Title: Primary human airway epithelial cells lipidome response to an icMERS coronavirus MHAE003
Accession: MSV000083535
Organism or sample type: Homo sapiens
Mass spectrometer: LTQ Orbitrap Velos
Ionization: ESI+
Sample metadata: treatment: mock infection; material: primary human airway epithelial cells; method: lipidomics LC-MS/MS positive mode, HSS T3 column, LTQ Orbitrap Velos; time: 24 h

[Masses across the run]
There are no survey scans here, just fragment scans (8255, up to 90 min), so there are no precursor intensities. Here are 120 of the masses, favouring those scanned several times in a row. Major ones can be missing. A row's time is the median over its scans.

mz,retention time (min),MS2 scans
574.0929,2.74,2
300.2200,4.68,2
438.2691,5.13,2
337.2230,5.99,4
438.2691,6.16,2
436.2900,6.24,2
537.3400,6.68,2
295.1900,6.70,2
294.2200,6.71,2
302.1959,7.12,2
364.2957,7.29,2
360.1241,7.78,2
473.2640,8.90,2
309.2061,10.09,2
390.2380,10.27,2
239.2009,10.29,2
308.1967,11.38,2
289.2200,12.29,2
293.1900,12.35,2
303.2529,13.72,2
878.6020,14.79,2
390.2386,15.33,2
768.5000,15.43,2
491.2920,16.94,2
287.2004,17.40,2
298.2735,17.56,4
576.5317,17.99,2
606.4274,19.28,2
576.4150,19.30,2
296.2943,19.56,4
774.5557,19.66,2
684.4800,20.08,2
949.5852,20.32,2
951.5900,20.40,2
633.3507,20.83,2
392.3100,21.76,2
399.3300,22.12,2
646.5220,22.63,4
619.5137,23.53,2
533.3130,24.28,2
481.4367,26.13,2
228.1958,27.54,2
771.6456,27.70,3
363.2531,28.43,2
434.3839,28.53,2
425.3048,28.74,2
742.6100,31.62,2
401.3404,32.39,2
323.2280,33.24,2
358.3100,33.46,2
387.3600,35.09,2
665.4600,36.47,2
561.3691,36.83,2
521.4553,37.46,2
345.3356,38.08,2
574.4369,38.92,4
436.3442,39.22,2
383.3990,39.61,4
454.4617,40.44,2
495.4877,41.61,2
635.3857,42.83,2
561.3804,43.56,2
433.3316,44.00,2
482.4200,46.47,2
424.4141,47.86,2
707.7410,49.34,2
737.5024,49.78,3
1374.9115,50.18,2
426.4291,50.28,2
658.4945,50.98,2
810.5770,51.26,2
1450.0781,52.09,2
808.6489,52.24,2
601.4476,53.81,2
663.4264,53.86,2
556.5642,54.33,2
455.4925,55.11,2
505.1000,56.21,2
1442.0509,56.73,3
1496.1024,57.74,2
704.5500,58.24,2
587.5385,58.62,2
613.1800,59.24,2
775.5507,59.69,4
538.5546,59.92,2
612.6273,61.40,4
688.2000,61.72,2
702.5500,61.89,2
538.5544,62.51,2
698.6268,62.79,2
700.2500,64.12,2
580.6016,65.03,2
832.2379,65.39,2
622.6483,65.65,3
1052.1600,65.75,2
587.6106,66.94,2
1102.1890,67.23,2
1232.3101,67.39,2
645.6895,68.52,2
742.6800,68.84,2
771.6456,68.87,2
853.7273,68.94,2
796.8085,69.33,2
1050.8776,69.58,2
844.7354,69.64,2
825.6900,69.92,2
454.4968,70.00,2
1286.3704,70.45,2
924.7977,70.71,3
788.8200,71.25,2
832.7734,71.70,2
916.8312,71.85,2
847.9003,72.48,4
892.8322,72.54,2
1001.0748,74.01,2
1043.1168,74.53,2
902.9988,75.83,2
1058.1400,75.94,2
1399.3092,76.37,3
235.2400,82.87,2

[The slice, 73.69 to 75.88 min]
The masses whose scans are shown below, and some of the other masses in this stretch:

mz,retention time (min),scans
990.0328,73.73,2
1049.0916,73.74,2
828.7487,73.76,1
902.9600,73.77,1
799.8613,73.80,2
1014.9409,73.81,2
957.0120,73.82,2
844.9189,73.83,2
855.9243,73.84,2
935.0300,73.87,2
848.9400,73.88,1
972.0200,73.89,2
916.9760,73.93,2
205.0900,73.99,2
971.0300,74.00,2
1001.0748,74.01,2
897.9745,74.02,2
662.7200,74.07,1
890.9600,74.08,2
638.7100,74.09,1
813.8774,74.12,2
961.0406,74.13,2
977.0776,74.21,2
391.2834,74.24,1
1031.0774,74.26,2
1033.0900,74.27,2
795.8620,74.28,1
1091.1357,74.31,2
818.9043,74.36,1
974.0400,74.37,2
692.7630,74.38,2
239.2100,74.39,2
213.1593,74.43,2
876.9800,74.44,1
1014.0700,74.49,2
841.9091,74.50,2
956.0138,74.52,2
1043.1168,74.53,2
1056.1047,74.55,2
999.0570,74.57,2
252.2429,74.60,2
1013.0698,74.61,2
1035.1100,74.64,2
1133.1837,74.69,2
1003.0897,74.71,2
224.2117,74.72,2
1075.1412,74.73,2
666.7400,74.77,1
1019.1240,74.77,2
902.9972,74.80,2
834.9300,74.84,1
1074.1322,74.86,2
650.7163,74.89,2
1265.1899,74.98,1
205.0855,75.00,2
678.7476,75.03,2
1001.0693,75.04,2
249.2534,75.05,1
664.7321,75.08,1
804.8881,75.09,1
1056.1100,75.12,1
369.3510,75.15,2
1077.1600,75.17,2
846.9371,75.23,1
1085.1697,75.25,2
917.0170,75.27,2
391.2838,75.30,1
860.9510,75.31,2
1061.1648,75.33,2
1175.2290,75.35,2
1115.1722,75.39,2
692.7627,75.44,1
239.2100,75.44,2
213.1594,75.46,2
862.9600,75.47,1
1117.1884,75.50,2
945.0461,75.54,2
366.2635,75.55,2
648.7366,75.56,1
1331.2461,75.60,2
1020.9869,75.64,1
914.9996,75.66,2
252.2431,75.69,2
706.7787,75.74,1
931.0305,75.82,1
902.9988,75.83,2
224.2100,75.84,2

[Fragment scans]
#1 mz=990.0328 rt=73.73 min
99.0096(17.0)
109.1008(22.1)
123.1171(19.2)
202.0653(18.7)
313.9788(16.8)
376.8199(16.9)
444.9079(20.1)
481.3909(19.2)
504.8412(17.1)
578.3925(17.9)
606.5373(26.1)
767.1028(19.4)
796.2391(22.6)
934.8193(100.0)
Small ions: 123.1171 C9H15+, 109.1008 C8H13+. No confident formula. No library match.

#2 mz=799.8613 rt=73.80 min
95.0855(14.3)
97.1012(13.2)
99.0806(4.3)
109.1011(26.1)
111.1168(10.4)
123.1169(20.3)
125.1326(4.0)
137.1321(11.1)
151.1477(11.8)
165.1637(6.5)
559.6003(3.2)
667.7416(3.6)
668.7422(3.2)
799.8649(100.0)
Small ions: 165.1637 C12H21+, 151.1477 C11H19+, 137.1321 C10H17+, 125.1326 C9H17+, 123.1169 C9H15+, 111.1168 C8H15+, 109.1011 C8H13+, 97.1012 C7H13+, 95.0855 C7H11+. No confident formula. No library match.

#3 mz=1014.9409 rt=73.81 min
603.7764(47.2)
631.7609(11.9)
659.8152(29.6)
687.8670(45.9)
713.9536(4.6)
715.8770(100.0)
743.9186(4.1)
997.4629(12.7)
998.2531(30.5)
Best ion formula, uncertain: C65H124NO6+. A better scan would help confirm this.

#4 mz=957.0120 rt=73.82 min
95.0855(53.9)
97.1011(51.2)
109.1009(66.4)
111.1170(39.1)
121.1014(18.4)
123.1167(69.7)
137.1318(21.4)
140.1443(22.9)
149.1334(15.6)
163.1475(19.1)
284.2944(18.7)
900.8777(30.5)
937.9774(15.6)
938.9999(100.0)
Neutral losses: H2O to 938.9999. Small ions: 163.1475 C12H19+, 149.1334 C11H17+, 140.1443 C9H18N+, 137.1318 C10H17+, 123.1167 C9H15+, 121.1014 C9H13+, 111.1170 C8H15+, 109.1009 C8H13+, 97.1011 C7H13+, 95.0855 C7H11+. No confident formula. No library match.

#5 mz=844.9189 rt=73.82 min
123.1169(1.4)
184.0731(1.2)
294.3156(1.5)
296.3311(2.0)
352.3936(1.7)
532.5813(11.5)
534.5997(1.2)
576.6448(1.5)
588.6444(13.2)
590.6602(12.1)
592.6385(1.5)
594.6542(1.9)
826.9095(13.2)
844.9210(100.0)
Neutral losses: H2O to 826.9095. Small ions: 123.1169 C9H15+. No confident formula. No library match.

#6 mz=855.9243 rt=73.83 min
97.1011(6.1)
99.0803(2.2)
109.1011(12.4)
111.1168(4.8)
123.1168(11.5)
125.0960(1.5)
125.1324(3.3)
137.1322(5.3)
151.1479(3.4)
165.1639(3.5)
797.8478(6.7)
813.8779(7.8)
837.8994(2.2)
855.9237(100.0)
Neutral losses: C3H6 to 813.8779. Small ions: 165.1639 C12H21+, 151.1479 C11H19+, 137.1322 C10H17+, 125.1324 C9H17+, 123.1168 C9H15+, 111.1168 C8H15+, 109.1011 C8H13+, 97.1011 C7H13+. No confident formula. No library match.

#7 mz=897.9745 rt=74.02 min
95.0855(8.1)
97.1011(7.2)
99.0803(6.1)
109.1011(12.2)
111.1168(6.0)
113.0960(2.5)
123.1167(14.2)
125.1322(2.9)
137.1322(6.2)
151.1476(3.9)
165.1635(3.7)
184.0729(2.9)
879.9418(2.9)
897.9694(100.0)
Small ions: 165.1635 C12H21+, 151.1476 C11H19+, 137.1322 C10H17+, 125.1322 C9H17+, 123.1167 C9H15+, 111.1168 C8H15+, 109.1011 C8H13+, 97.1011 C7H13+, 95.0855 C7H11+. No confident formula. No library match.

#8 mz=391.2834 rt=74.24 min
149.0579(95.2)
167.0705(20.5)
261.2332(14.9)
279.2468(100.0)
Best ion formula, uncertain: C24H39O4+. Much of the strong signal is not assigned to this ion.

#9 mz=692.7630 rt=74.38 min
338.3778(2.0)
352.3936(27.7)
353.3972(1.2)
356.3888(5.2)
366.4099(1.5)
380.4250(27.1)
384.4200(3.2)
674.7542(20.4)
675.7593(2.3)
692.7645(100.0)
Reads as inorganic or metal-containing ion. A better scan would help confirm this.

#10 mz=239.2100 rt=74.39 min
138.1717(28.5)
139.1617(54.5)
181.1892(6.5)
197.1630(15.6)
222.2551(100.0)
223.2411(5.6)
Ion formula C14H27N2O+; adduct and structure open. A better scan would help confirm this. Much of the strong signal is not assigned to this ion.

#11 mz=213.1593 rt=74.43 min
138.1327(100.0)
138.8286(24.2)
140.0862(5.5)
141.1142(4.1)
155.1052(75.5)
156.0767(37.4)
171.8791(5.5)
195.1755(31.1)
Best ion formula, uncertain: C11H21N2O2+. Much of the strong signal is not assigned to this ion.

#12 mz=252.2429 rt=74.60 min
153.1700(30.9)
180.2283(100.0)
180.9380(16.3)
Ion formula C15H30N3+; adduct and structure open. A better scan would help confirm this. Much of the strong signal is not assigned to this ion.

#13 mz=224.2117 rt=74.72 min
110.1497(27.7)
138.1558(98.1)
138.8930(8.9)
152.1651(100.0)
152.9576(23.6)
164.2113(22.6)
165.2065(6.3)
Ion formula C13H26N3+; adduct and structure open. A better scan would help confirm this. Much of the strong signal is not assigned to this ion.

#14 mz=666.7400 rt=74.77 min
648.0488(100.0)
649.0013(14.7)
Reads as inorganic or metal-containing ion. A better scan would help confirm this.

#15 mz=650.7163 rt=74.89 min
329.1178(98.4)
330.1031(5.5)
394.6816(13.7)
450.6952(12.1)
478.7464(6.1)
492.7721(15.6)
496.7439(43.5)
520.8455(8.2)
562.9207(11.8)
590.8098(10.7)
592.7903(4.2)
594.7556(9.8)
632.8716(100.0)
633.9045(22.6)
Best ion formula, uncertain: C44H92NO+. A better scan would help confirm this.

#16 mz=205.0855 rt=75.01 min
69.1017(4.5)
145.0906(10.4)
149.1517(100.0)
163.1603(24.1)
Best ion formula, uncertain: C12H13O3+. Much of the strong signal is not assigned to this ion.

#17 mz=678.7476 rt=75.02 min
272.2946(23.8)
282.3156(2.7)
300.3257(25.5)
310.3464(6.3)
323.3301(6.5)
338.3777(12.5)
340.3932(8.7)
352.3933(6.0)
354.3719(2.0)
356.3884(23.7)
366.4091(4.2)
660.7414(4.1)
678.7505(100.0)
Candidate ion formulas, none certain: C46H96NO+ 0.48. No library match.

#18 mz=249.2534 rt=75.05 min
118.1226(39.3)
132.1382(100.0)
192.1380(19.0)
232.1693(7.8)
Small ions: 132.1382 C7H18NO+, 118.1226 C6H16NO+. No confident formula. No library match.

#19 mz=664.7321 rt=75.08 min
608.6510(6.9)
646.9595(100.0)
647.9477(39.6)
Reads as inorganic or metal-containing ion. A better scan would help confirm this.

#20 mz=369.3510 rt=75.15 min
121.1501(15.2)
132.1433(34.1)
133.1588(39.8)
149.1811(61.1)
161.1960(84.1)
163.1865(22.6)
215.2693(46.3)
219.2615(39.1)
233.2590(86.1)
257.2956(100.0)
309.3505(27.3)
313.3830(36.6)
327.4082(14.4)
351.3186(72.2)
Ion formula C27H45+; adduct and structure open. A better scan would help confirm this. Much of the strong signal is not assigned to this ion.

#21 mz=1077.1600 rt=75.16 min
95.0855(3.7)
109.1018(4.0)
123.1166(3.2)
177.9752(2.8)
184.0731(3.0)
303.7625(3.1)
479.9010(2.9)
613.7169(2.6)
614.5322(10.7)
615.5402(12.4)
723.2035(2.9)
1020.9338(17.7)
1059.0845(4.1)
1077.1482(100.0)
Small ions: 123.1166 C9H15+, 109.1018 C8H13+, 95.0855 C7H11+. No confident formula. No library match.

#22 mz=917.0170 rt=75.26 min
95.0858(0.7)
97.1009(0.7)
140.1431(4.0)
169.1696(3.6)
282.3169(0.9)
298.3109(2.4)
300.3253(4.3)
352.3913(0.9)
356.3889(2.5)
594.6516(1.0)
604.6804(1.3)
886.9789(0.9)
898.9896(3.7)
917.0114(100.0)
Small ions: 169.1696 C10H21N2+, 140.1431 C9H18N+, 97.1009 C7H13+, 95.0858 C7H11+. No confident formula. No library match.

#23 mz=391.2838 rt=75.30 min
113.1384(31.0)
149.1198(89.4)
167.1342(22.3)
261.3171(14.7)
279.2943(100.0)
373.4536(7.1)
Best ion formula, uncertain: C24H39O4+. A better scan would help confirm this. Much of the strong signal is not assigned to this ion.

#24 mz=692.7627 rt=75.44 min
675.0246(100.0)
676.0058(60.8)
Reads as inorganic or metal-containing ion. A better scan would help confirm this.

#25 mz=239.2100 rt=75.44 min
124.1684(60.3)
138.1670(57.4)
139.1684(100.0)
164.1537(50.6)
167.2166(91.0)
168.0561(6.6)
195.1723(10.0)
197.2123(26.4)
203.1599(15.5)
Ion formula C14H27N2O+; adduct and structure open. A better scan would help confirm this. Much of the strong signal is not assigned to this ion.

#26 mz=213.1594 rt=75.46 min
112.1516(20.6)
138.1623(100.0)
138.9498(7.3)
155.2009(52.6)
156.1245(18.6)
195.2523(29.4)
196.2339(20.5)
Ion formula C11H21N2O2+; adduct and structure open. A better scan would help confirm this. Much of the strong signal is not assigned to this ion.

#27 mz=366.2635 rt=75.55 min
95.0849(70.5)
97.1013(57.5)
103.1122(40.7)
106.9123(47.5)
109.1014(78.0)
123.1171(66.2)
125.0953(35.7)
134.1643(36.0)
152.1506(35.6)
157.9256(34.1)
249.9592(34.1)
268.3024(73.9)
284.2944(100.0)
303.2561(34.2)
Best ion formula, uncertain: C21H36NO4+.

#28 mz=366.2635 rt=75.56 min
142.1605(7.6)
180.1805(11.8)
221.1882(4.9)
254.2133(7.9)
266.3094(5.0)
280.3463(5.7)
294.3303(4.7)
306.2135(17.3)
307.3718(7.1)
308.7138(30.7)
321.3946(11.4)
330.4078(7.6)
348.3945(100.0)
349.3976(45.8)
Best ion formula, uncertain: C21H36NO4+. A better scan would help confirm this. Much of the strong signal is not assigned to this ion.

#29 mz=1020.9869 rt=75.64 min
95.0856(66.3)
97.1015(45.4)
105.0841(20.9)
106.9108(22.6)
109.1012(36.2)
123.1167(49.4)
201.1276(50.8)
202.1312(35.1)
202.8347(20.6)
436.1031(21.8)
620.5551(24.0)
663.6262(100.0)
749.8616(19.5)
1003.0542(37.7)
Best ion formula, uncertain: C65H130NO6+.
Peak assignments:
95.0856 C7H11+
97.1015 C7H13+
109.1012 C8H13+
123.1167 C9H15+
201.1276 C14H17O+
663.6262 C43H83O4+

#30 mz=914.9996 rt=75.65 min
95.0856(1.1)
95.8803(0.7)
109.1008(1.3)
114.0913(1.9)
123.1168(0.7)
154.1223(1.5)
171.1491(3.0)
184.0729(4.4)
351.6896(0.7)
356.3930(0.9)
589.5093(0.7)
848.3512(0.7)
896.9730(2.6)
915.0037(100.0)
Small ions: 123.1168 C9H15+, 109.1008 C8H13+, 95.0856 C7H11+. No confident formula. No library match.

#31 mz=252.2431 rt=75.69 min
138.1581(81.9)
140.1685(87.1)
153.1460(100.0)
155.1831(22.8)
Ion formula C15H30N3+; adduct and structure open. A better scan would help confirm this. Much of the strong signal is not assigned to this ion.

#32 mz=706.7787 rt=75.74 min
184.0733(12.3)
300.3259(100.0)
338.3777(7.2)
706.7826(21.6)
Candidate ion formulas, none certain: C48H100NO+ 0.62. Under C48H100NO+: peaks explained: 338.3777 C23H48N+, 300.3259 C19H42NO+. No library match.

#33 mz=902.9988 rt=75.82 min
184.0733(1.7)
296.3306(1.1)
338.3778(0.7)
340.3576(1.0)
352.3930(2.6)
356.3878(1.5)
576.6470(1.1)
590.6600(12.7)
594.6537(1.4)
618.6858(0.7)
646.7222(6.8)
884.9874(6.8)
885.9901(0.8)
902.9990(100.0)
Best ion formula, uncertain: C62H128NO+.
Peak assignments:
296.3306 C20H42N+
338.3778 C23H48N+
340.3576 C22H46NO+
352.3930 C24H50N+
356.3878 C23H50NO+
576.6470 C40H82N+
590.6600 C41H84N+
594.6537 C40H84NO+
646.7222 C45H92N+
884.9874 C62H126N+ (H2O lost)
902.9990 C62H128NO+ (precursor)
Candidates for C62H127NO [M+H]+, with the chance of each:
CCCCCCCCCCCCCCCCCCCCCC[N+]([O-])(CCCCCCCCCCCCCCCCCC)CCCCCCCCCCCCCCCCCCCCCC (in silico) 0.17
not listed 0.83

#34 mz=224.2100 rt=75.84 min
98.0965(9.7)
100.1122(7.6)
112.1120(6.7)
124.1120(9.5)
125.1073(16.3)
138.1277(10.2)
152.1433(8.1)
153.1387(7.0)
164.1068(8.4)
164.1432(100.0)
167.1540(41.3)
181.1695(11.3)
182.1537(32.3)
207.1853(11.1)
Ion C13H26N3+, likely [M+H]+ of C13H25N3; structure open.
Peak assignments:
98.0965 C6H12N+ (C7H14N2 lost)
100.1122 C6H14N+ (C7H12N2 lost)
112.1120 C7H14N+ (C6H12N2 lost)
124.1120 C8H14N+ (C5H12N2 lost)
125.1073 C7H13N2+ (C6H13N lost)
138.1277 C9H16N+ (C4H10N2 lost)
152.1433 C10H18N+ (C3H8N2 lost)
153.1387 C9H17N2+ (C4H9N lost)
164.1432 C11H18N+ (C2H8N2 lost)
167.1540 C10H19N2+ (C3H7N lost)
181.1695 C11H21N2+ (C2H5N lost)
207.1853 C13H23N2+ (NH3 lost)
Candidates for C13H25N3 [M+H]+, with the chance of each:
CC(C)C1N2CC3(C)CN1CC(C)(C2)C3N 0.11
not listed 0.89

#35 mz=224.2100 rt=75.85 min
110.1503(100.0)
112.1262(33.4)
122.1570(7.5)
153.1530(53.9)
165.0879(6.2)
Ion formula C13H26N3+; adduct and structure open. A better scan would help confirm this. Much of the strong signal is not assigned to this ion.

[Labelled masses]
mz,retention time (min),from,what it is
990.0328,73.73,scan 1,unknown
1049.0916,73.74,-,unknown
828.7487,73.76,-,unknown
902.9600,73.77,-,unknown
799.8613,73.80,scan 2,unknown
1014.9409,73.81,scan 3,tentatively C65H124NO6+
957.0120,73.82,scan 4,unknown
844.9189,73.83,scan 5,unknown
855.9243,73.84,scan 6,unknown
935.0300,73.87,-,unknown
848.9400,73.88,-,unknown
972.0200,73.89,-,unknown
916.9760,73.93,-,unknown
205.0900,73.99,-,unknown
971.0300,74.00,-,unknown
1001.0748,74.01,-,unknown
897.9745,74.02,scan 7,unknown
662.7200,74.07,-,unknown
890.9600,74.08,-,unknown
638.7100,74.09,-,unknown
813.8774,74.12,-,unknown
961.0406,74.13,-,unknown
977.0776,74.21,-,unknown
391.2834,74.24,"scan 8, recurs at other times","tentatively C24H39O4+ (the spectrum may be mixed) (perhaps background, or a peak's tail)"
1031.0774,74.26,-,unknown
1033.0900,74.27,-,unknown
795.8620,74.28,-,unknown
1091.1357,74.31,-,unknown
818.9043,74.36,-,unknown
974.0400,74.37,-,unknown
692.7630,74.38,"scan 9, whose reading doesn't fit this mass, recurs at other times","unknown (perhaps background, or a peak's tail)"
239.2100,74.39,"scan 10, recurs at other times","probably C14H27N2O+ (the spectrum may be mixed) (perhaps background, or a peak's tail)"
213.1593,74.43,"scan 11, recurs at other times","tentatively C11H21N2O2+ (the spectrum may be mixed) (perhaps background, or a peak's tail)"
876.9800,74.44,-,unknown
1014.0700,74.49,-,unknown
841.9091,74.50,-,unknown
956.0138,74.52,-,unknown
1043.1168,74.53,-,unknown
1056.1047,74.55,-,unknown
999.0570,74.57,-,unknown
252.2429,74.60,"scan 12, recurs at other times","probably C15H30N3+ (the spectrum may be mixed) (perhaps background, or a peak's tail)"
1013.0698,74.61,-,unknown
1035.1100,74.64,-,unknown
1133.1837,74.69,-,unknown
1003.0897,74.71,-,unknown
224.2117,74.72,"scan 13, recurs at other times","probably C13H26N3+ (the spectrum may be mixed) (perhaps background, or a peak's tail)"
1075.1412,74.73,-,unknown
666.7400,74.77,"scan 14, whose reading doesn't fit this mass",unknown
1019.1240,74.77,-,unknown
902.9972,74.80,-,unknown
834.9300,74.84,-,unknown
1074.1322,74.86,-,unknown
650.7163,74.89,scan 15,tentatively C44H92NO+
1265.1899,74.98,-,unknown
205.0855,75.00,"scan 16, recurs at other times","tentatively C12H13O3+ (the spectrum may be mixed) (perhaps background, or a peak's tail)"
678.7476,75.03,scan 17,unknown
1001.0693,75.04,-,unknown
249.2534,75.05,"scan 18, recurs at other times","unknown (perhaps background, or a peak's tail)"
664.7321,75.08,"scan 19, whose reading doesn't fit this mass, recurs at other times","unknown (perhaps background, or a peak's tail)"
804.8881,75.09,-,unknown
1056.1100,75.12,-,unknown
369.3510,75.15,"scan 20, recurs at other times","probably C27H45+ (the spectrum may be mixed) (perhaps background, or a peak's tail)"
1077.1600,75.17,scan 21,unknown
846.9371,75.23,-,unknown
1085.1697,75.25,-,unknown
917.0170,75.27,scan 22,unknown
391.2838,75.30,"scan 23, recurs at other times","tentatively C24H39O4+ (the spectrum may be mixed) (perhaps background, or a peak's tail)"
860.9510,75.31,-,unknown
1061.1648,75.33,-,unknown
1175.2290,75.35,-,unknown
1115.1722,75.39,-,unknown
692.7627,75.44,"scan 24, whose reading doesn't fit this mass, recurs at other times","unknown (perhaps background, or a peak's tail)"
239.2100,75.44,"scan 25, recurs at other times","probably C14H27N2O+ (the spectrum may be mixed) (perhaps background, or a peak's tail)"
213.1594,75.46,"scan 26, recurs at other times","probably C11H21N2O2+ (the spectrum may be mixed) (perhaps background, or a peak's tail)"
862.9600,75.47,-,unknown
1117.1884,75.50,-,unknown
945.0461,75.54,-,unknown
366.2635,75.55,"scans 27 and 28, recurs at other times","tentatively C21H36NO4+ (perhaps background, or a peak's tail)"
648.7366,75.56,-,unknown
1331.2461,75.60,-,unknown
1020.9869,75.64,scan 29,tentatively C65H130NO6+
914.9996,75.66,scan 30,unknown
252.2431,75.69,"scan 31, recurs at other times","probably C15H30N3+ (the spectrum may be mixed) (perhaps background, or a peak's tail)"
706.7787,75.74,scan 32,unknown
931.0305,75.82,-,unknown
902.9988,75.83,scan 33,tentatively C62H128NO+
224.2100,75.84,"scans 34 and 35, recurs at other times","probably C13H25N3 [M+H]+ (perhaps background, or a peak's tail)"